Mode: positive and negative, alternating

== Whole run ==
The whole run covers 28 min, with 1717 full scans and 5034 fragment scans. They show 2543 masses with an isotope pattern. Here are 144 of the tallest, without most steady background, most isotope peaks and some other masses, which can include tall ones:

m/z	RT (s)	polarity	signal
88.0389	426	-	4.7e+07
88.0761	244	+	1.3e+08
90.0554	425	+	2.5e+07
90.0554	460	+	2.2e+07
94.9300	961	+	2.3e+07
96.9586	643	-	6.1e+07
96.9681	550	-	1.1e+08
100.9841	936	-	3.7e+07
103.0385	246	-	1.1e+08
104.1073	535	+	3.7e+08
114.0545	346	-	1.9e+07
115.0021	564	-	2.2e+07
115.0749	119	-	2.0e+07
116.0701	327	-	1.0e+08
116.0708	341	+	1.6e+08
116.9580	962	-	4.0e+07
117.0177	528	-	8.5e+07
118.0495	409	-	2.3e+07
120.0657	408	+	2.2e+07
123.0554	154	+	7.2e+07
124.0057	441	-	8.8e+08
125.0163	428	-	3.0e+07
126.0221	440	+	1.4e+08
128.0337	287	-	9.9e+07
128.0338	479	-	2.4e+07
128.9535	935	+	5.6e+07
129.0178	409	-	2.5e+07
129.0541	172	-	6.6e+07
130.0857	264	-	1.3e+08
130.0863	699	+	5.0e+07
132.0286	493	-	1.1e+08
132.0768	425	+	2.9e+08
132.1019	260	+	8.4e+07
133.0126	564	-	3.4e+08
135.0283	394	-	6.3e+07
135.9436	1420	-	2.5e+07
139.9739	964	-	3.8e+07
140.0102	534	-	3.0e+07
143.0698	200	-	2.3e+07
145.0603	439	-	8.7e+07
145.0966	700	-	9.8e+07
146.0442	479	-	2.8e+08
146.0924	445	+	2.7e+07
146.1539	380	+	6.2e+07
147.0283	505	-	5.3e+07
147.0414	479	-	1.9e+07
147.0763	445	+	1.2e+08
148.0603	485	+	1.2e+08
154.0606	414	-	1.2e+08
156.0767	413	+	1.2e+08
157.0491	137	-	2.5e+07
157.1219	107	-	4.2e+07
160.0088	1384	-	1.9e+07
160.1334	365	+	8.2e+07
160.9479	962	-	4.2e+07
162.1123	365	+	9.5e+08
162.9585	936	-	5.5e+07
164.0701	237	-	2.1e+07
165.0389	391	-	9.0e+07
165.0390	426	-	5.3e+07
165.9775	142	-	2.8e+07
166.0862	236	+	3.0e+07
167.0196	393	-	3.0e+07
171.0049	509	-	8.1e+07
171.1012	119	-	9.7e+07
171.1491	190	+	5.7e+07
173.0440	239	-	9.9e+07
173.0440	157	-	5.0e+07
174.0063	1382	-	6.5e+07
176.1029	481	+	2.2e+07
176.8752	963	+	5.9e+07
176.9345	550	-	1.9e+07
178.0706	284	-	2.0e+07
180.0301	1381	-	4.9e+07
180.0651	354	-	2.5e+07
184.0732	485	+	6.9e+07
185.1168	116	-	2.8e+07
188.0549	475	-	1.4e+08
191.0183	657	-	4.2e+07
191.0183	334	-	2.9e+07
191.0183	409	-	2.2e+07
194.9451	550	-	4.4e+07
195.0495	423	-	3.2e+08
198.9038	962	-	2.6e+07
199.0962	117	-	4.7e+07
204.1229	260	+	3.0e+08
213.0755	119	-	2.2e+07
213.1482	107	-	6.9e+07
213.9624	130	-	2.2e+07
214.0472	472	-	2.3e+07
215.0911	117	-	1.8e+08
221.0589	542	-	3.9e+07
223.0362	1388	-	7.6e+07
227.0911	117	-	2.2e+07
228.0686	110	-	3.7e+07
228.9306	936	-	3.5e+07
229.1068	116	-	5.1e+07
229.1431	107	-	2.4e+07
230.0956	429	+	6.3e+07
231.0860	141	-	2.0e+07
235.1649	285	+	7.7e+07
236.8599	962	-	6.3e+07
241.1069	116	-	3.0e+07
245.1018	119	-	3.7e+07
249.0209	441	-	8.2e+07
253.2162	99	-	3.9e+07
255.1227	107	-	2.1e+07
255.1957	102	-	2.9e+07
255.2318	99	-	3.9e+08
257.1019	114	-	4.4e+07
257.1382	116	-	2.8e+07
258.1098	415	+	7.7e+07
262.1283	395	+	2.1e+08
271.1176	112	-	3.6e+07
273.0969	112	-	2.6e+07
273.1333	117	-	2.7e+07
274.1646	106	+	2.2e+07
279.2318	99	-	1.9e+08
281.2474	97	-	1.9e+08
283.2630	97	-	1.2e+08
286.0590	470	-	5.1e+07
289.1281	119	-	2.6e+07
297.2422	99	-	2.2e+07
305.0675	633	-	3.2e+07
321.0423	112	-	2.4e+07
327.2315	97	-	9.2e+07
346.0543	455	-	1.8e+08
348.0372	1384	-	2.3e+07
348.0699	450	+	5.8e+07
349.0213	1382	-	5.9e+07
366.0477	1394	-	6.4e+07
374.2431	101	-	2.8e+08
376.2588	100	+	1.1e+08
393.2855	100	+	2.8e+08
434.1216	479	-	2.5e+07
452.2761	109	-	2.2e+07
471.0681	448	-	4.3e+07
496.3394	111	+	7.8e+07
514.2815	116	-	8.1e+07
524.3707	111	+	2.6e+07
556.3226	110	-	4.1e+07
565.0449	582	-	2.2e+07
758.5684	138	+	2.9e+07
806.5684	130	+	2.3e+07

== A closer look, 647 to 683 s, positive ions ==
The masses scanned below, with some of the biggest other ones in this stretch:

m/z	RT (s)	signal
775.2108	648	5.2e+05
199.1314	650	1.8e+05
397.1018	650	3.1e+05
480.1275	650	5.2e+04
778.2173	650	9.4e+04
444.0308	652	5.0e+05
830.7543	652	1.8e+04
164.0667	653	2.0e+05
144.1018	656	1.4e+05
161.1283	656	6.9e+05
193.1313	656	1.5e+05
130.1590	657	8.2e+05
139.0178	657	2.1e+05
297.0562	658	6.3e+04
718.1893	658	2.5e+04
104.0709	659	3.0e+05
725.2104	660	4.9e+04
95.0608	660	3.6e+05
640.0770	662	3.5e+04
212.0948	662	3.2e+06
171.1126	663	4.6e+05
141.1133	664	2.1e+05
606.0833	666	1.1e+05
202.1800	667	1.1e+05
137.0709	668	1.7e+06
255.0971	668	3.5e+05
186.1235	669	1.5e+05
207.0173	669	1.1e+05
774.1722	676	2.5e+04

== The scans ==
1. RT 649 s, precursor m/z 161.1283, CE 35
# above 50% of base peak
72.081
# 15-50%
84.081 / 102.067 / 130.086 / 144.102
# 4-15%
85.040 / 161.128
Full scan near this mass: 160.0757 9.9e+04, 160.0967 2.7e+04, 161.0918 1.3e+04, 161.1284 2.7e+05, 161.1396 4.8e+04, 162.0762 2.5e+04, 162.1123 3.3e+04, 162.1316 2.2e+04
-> The ion is C7H17N2O2+. Likely class: Carboxylic acids and derivatives.
Fragment ions:
  161.128: C7H17N2O2+ precursor
  144.102: C7H14NO2+
  130.086: C6H12NO2+
  85.040: C3H5N2O+
  84.081: C5H10N+
  72.081: C4H10N+

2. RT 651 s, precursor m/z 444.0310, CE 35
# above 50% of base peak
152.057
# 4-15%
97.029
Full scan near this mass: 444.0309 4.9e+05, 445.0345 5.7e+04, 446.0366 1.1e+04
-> Likely Guanosine diphosphate, Nc1nc(=O)c2ncn(C3OC(COP(=O)(O)OP(=O)(O)O)C(O)C3O)c2[nH]1 (C10H15N5O11P2, [M+H]+). Likely class: Purine nucleotides.
Fragment ions:
  97.029: C5H5O2+
Ranked candidates for C10H15N5O11P2 [M+H]+:
  Guanosine diphosphate, Nc1nc(=O)c2ncn(C3OC(COP(=O)(O)OP(=O)(O)O)C(O)C3O)c2[nH]1, p=74%
  something else, p=26%

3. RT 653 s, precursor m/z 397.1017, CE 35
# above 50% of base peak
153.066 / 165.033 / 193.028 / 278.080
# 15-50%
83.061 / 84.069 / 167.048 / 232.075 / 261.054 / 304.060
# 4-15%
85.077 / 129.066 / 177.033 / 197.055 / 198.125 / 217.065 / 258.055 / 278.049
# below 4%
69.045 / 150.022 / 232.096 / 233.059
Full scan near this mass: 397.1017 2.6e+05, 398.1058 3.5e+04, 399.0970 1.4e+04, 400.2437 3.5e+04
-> Tentative formulas, best first: C12H21N4O9S+, score 0.14; C13H22N2O10P+, score 0.09. Small ions: 85.077 C4H9N2+.

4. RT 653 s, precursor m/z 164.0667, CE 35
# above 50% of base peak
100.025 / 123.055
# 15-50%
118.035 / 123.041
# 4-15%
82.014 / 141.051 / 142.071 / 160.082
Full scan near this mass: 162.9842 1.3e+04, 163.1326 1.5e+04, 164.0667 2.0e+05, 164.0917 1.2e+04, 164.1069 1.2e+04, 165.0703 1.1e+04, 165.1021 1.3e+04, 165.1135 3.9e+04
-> Reads as magnesium adduct ion (MgC6H10N3O+).

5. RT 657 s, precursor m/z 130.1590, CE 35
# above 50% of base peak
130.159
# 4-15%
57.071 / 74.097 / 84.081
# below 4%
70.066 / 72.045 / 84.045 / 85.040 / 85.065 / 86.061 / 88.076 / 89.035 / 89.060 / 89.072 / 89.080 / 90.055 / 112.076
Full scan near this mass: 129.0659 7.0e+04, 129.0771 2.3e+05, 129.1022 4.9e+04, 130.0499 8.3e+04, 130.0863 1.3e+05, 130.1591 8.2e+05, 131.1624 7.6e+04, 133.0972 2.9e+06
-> The ion is C8H20N+.

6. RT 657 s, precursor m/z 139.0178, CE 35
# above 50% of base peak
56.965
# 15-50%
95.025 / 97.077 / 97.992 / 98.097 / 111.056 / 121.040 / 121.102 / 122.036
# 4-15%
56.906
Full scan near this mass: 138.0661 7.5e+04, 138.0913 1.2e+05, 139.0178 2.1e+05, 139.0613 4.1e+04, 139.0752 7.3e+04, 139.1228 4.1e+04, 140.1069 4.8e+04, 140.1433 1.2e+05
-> Unassigned. The spectrum may be mixed.

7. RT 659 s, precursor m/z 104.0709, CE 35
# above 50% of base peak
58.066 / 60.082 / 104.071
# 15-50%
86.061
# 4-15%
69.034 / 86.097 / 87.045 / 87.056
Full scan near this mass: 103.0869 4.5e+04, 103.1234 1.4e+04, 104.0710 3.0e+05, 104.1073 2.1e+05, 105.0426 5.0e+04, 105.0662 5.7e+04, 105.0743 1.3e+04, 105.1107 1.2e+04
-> Ion C4H10NO2+, likely [M+H]+ of C4H9NO2; structure open.
Fragment ions:
  104.071: C4H10NO2+ precursor
  87.045: C4H7O2+
  86.061: C4H8NO+
  69.034: C4H5O+
  60.082: C3H10N+
  58.066: C3H8N+

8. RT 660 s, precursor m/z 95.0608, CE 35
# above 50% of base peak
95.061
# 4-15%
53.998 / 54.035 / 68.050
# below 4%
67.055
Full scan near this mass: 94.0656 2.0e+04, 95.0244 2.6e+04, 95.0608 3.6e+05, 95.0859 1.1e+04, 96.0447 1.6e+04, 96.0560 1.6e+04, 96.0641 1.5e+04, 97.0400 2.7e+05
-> The ion is C5H7N2+.
Fragment ions:
  95.061: C5H7N2+ precursor
  68.050: C4H6N+
  54.035: C3H4N+

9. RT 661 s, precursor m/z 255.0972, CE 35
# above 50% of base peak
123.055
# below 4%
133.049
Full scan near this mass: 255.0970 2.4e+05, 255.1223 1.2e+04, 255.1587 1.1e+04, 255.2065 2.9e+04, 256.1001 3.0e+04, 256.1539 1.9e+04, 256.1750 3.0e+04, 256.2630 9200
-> [M]+, C11H15N2O5, NC(=O)c1ccc[n+](C2OC(CO)C(O)C2O)c1, Nicotinamide riboside [level 2]. Belongs to Organooxygen compounds.
Fragment ions:
  133.049: C5H9O4+ from *C1OC(CO)C(O)C1O
  123.055: C6H7N2O+

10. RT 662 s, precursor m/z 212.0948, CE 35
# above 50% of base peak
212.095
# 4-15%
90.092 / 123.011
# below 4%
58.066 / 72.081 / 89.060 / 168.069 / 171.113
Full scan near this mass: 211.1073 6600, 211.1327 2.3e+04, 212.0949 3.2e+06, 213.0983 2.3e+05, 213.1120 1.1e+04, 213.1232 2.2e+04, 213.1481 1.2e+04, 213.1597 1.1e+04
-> The ion is C7H18NO4S+. Likely class: Organic sulfonic acids and derivatives.
Fragment ions:
  212.095: C7H18NO4S+ precursor
  168.069: C5H14NO3S+
  123.011: C3H7O3S+
  90.092: C4H12NO+
  89.060: C4H9O2+
  72.081: C4H10N+
  58.066: C3H8N+

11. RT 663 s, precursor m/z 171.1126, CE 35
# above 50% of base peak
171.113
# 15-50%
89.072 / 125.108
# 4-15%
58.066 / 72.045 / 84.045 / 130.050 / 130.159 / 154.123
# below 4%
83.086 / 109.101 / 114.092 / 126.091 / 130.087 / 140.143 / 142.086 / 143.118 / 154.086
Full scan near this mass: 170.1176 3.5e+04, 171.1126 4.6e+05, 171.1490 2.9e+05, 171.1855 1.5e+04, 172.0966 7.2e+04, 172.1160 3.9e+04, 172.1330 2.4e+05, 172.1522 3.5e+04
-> The ion is C8H15N2O2+.
Fragment ions:
  171.113: C8H15N2O2+ precursor
  154.086: C8H12NO2+
  143.118: C7H15N2O+
  126.091: C7H12NO+
  125.108: C7H13N2+
  114.092: C6H12NO+
  89.072: C3H9N2O+
  84.045: C4H6NO+
  83.086: C6H11+
  72.045: C3H6NO+
  58.066: C3H8N+
Ranked candidates for C8H14N2O2 [M+H]+:
  2-methyl-5-propan-2-yl-2,5-dihydropyrazine-3,6-diol, CC1N=C(O)C(C(C)C)N=C1O, p=10%
  1,5-diazecane-2,6-dione, O=C1CCCCNC(=O)CCN1, p=5%
  something else, p=85%

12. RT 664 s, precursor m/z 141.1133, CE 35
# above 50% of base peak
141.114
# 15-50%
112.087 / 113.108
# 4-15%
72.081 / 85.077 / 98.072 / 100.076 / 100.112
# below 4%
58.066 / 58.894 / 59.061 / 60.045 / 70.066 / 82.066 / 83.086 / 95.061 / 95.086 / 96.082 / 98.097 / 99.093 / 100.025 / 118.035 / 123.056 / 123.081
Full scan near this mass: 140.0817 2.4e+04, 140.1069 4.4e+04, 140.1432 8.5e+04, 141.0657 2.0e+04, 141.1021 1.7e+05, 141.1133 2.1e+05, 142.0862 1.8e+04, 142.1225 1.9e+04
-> Ion C6H13N4+, likely [M+H]+ of C6H12N4; structure open.
Fragment ions:
  141.114: C6H13N4+ precursor
  112.087: C5H10N3+
  99.093: C5H11N2+
  98.072: C4H8N3+
  95.061: C5H7N2+
  85.077: C4H9N2+
  82.066: C5H8N+
  72.081: C4H10N+
  58.066: C3H8N+

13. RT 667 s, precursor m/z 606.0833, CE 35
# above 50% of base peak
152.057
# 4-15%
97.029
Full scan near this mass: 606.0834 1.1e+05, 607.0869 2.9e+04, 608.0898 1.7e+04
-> Likely Guanosine diphosphate mannose, Nc1nc2c(ncn2C2OC(COP(=O)(O)OP(=O)(O)OC3OC(CO)C(O)C(O)C3O)C(O)C2O)c(=O)[nH]1 or a close isomer (C16H25N5O16P2, [M+H]+). Likely class: Purine nucleotides.
Fragment ions:
  97.029: C5H5O2+
Ranked candidates for C16H25N5O16P2 [M+H]+:
  Guanosine diphosphate mannose, Nc1nc2c(ncn2C2OC(COP(=O)(O)OP(=O)(O)OC3OC(CO)C(O)C(O)C3O)C(O)C2O)c(=O)[nH]1, p=44%
  Nc1nc2c(ncn2C2OC(COP(=O)(OC(CO)C(O)C(O)C(O)C=O)OP(=O)(O)O)C(O)C2O)c(=O)[nH]1, p=10%
  Nc1nc2c(ncn2C2OC(COP(=O)(O)OP(=O)(O)OCC3OC(O)C(O)C(O)C3O)C(O)C2O)c(=O)[nH]1, p=8%
  Nc1nc2c(ncn2C2OC(COP(=O)(O)OP(=O)(O)OC3(CO)OC(CO)C(O)C3O)C(O)C2O)c(=O)[nH]1, p=5%
  Nc1[nH]c(=O)nc2c1ncn2C1OC(COP(=O)(O)OP(=O)(O)OC2OC(CO)C(O)C(O)C2O)C(O)C1O, p=4%
  something else, p=29%

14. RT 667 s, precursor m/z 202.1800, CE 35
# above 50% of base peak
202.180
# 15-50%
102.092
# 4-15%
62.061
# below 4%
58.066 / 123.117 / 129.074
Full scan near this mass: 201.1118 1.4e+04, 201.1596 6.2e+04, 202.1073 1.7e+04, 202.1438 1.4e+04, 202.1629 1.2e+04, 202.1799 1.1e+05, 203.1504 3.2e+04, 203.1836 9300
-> [M+H]+ of C11H23NO2; a weak lead is 4-Hydroxy-1-(2-hydroxyethyl)-2,2,6,6-tetramethylpiperidine, CC1(C)CC(O)CC(C)(C)N1CCO or something close to it. Likely class: Piperidines.
Fragment ions:
  202.180: C11H24NO2+ precursor
  123.117: C9H15+
  102.092: C5H12NO+
  62.061: C2H8NO+
  58.066: C3H8N+
Ranked candidates for C11H23NO2 [M+H]+:
  4-Hydroxy-1-(2-hydroxyethyl)-2,2,6,6-tetramethylpiperidine, CC1(C)CC(O)CC(C)(C)N1CCO, p=39%
  1-(2-hydroxyethyl)-2,2,5,6-tetramethylpiperidin-4-ol, CC1C(O)CC(C)(C)N(CCO)C1C, p=4%
  1-(2-hydroxyethyl)-2,2,5,5-tetramethylpiperidin-4-ol, CC1(C)CN(CCO)C(C)(C)CC1O, p=4%
  something else, p=53%

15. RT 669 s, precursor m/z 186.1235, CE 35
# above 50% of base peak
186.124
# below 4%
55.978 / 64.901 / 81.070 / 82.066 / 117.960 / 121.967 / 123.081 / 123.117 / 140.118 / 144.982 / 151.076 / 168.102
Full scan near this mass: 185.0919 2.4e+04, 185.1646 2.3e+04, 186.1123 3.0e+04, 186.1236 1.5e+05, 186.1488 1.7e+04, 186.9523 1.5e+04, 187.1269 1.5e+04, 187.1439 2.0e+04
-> Mass differences fit CH2O2 to 140.118. Small ions: 82.066 C5H8N+.

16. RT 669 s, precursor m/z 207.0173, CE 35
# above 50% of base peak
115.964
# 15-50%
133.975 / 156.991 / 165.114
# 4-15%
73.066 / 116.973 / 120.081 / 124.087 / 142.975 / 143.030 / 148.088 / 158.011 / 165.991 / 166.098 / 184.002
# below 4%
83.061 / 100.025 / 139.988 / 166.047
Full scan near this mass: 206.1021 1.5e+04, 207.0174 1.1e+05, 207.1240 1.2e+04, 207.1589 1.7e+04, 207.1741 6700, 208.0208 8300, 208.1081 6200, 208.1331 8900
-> Reads as inorganic or metal-containing ion. This scan alone may not settle the call.

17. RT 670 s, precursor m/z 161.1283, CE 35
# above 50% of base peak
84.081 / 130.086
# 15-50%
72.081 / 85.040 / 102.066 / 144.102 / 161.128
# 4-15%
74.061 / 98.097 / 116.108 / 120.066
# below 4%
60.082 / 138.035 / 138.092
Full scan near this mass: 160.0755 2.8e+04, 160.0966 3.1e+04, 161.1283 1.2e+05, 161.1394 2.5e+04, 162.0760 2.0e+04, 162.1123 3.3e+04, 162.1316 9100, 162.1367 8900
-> The ion is C7H17N2O2+.
Fragment ions:
  161.128: C7H17N2O2+ precursor
  144.102: C7H14NO2+
  130.086: C6H12NO2+
  116.108: C6H14NO+
  98.097: C6H12N+
  85.040: C3H5N2O+
  84.081: C5H10N+
  74.061: C3H8NO+
  72.081: C4H10N+

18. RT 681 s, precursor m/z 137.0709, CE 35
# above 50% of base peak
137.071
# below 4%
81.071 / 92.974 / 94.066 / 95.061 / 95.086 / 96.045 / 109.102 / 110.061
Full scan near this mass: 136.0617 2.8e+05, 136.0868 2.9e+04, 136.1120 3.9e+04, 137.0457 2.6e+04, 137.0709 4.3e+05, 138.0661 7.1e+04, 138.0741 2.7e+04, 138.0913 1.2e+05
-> Likely 1-Methylnicotinamide, C[n+]1cccc(C(N)=O)c1 (C7H9N2O, [M]+).
Fragment ions:
  137.071: C7H9N2O+ precursor
  110.061: C6H8NO+
  96.045: C5H6NO+
  95.061: C5H7N2+
  94.066: C6H8N+
  81.071: C6H9+
Ranked candidates for C7H9N2O [M]+:
  1-Methylnicotinamide, C[n+]1cccc(C(N)=O)c1, p=86%
  something else, p=14%

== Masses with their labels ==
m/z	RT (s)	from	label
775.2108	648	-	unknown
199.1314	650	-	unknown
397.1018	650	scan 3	unknown
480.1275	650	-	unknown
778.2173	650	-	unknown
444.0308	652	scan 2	likely Guanosine diphosphate, C10H15N5O11P2 [M+H]+
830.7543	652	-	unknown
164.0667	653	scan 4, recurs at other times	probably a magnesium adduct ion (perhaps background, or a peak's tail)
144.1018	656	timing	probably an in-source fragment of the molecule that gives 161.1283 (C7H17N2O2+)
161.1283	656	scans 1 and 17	C7H17N2O2+
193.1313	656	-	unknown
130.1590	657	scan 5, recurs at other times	probably C8H20N+ (perhaps background, or a peak's tail)
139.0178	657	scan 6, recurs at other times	unknown (perhaps background, or a peak's tail)
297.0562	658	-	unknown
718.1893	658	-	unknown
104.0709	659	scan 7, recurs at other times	probably C4H9NO2 [M+H]+ (perhaps background, or a peak's tail)
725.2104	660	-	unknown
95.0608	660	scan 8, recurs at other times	C5H7N2+ (perhaps background, or a peak's tail)
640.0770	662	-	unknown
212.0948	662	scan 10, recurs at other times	C7H18NO4S+ (perhaps background, or a peak's tail)
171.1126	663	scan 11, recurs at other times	C8H15N2O2+ (perhaps background, or a peak's tail)
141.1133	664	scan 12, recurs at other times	probably C6H12N4 [M+H]+ (perhaps background, or a peak's tail)
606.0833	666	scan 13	likely Guanosine diphosphate mannose or an isomer, C16H25N5O16P2 [M+H]+
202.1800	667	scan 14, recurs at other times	tentatively 4-Hydroxy-1-(2-hydroxyethyl)-2,2,6,6-tetramethylpiperidine or an isomer, C11H23NO2 [M+H]+, usually a lab contaminant (perhaps background, or a peak's tail)
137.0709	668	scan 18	likely 1-Methylnicotinamide, C7H9N2O [M]+
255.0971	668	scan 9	putatively Nicotinamide riboside, C11H15N2O5 [M]+
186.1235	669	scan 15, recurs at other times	unknown (perhaps background, or a peak's tail)
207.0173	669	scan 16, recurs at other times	probably an inorganic or metal-containing ion (perhaps background, or a peak's tail)
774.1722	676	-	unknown